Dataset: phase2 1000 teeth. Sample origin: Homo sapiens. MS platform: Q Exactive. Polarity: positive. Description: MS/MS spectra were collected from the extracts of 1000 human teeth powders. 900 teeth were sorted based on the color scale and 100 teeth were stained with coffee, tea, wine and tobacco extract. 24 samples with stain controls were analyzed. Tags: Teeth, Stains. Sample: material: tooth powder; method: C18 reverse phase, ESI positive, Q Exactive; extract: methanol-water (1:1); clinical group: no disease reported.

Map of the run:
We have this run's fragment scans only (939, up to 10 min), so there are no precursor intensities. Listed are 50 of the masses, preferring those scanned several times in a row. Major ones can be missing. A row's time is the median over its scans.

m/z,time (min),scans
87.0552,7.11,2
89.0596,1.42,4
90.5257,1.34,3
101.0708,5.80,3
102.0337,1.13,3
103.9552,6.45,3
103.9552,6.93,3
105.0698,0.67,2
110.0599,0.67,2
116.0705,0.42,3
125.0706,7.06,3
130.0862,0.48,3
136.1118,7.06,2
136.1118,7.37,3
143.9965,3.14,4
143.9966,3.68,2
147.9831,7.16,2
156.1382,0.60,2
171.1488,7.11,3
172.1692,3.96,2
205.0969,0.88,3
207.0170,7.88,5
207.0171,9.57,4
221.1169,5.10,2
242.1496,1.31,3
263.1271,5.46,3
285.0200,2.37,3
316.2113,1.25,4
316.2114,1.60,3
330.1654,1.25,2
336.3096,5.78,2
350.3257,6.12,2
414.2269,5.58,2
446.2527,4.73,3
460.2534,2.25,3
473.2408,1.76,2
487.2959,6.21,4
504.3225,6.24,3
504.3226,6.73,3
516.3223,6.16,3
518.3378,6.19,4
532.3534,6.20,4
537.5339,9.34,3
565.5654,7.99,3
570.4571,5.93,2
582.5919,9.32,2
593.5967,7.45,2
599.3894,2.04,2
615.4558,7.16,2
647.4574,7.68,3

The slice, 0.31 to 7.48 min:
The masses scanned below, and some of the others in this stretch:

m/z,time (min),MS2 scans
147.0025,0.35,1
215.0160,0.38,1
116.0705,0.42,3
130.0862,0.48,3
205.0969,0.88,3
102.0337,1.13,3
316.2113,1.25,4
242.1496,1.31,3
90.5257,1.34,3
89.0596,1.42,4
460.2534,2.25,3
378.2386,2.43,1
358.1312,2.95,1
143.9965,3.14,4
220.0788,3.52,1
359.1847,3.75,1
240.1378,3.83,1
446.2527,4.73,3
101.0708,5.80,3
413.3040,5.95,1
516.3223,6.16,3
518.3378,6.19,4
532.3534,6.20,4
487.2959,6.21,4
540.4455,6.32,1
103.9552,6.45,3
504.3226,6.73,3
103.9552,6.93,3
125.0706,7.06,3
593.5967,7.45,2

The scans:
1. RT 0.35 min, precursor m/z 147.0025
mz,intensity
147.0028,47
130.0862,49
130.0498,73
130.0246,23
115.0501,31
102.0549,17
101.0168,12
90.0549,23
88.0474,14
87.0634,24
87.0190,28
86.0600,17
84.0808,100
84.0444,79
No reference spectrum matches. Formula: undetermined.

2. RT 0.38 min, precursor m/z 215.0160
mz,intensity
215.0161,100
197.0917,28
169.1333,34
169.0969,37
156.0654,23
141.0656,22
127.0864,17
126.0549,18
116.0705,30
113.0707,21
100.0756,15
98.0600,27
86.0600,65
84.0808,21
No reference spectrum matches. Formula: undetermined.

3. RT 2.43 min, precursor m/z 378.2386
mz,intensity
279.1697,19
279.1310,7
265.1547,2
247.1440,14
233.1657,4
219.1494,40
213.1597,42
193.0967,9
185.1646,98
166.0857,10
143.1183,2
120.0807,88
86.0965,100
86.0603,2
Ion C20H32N3O4+, likely [M+H]+ of C20H31N3O4; structure open. Estimated probability 0.96.
Candidates for C20H31N3O4 [M+H]+, with the chance of each:
Val-Leu-Phe, CC(C)CC(NC(=O)C(N)C(C)C)C(=O)NC(Cc1ccccc1)C(=O)O, p=0.19
Val-Ile-Phe, CCC(C)C(NC(=O)C(N)C(C)C)C(=O)NC(Cc1ccccc1)C(=O)O, p=0.08
none of these, p=0.73

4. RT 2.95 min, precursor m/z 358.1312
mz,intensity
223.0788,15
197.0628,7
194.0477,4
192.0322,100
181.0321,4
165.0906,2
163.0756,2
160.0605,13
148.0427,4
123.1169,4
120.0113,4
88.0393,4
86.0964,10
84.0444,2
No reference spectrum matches. Tentative formulas, best first: C16H24NO6S+ 0.70. Under C16H24NO6S+: fragment formulas: 223.0788 C12H15O2S+, 192.0322 C6H10NO4S+, 160.0605 C6H10NO4+, 86.0964 C5H12N+.

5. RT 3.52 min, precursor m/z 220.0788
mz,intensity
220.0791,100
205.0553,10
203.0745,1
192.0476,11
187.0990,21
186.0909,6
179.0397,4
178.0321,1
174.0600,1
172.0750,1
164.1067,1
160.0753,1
Fragment formulas: 192.0476 C10H10NOS+, 186.0909 C12H12NO+, 178.0321 C9H8NOS+, 172.0750 C11H10NO+. Ion C12H14NOS+, likely [M+H]+ of C12H13NOS; structure open. Estimated probability 0.93. Likely class: Indoles and derivatives.
Candidates for C12H13NOS [M+H]+, with the chance of each:
8-methoxy-2,3,4,5-tetrahydrothiopyrano[3,2-b]indole, COc1ccc2[nH]c3c(c2c1)SCCC3, p=0.10
6-methoxy-2,3,4,5-tetrahydrothiopyrano[3,2-b]indole, COc1cccc2c3c([nH]c12)CCCS3, p=0.04
none of these, p=0.86

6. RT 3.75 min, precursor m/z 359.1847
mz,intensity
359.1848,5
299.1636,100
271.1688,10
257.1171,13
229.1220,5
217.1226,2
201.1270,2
Peaks explained: 299.1636 C19H23O3+, 271.1688 C18H23O2+, 257.1171 C16H17O3+, 229.1220 C15H17O2+. Composition C21H27O5+; not identified further. Estimated probability 0.96.

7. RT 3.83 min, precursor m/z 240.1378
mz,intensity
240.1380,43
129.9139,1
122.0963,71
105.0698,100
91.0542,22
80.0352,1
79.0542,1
Fragment formulas: 122.0963 C8H12N+, 105.0698 C8H9+. Likely 2-phenyl-N-(2-phenylethyl)acetamide, O=C(Cc1ccccc1)NCCc1ccccc1 (C16H17NO, [M+H]+). Estimated probability 0.72.
Candidates for C16H17NO [M+H]+, with the chance of each:
2-phenyl-N-(2-phenylethyl)acetamide, O=C(Cc1ccccc1)NCCc1ccccc1, p=0.72
none of these, p=0.28

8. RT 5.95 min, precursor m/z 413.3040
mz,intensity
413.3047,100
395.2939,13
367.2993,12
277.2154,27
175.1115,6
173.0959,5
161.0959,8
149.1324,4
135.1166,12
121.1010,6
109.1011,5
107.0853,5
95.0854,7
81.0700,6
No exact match. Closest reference: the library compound, CC(CCC(=O)O)C1CCC2C3=CC=C4CC(=O)CCC4(C)C3CCC21C ([M+H]+ 371.2581), shifted by +42.0470 (+C3H6). Likely C27H40O3, observed as [M+H]+. Treat the relationship as a lead only.

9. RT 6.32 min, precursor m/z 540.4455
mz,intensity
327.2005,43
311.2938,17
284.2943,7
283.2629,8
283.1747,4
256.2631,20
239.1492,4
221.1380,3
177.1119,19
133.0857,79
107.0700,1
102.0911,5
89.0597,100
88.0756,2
Assigned product ions: 327.2005 C14H31O8+, 283.2629 C18H35O2+, 256.2631 C16H34NO+. Composition C28H62NO8+; not identified further. Estimated probability 0.98.

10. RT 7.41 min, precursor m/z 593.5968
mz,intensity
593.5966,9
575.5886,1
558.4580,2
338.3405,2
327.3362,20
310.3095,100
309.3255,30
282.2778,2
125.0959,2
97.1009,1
Assigned ions: 310.3095 C20H40NO+, 309.3255 C20H41N2+. [M+H]+ of C38H76N2O2; probably CCCCCCCCCCCCCCCCCC(=O)NCCNC(=O)CCCCCCCCCCCCCCCCC or a near isomer. Estimated probability 0.75. Likely class: Fatty Acyls.

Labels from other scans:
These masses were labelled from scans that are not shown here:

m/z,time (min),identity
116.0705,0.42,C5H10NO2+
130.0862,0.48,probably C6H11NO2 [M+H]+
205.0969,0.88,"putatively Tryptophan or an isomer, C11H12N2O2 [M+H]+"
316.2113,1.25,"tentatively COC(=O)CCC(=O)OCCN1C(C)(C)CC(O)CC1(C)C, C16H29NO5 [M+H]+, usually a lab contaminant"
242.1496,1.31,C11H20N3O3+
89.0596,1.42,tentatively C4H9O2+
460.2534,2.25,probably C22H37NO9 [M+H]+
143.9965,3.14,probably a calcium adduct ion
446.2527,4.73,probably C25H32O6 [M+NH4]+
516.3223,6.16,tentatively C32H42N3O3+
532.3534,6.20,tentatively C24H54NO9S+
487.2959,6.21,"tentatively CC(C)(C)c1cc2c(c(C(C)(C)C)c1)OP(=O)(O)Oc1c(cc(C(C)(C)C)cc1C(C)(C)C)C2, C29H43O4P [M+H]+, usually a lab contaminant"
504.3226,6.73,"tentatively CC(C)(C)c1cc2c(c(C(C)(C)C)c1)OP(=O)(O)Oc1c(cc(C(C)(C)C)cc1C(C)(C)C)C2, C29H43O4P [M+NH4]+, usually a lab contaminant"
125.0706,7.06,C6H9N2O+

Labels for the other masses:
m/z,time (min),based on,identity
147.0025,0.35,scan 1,not assigned
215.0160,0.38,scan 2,not assigned
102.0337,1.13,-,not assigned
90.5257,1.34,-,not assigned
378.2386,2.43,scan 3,probably C20H31N3O4 [M+H]+
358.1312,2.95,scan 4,not assigned
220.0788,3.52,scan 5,probably C12H13NOS [M+H]+
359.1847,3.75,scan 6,C21H27O5+
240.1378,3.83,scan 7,"likely 2-phenyl-N-(2-phenylethyl)acetamide, C16H17NO [M+H]+"
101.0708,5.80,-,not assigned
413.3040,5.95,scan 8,probably C27H40O3 [M+H]+
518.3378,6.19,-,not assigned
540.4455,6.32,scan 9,C28H62NO8+
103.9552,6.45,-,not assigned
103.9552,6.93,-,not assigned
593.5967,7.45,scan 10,"likely CCCCCCCCCCCCCCCCCC(=O)NCCNC(=O)CCCCCCCCCCCCCCCCC or an isomer, C38H76N2O2 [M+H]+, usually a lab contaminant"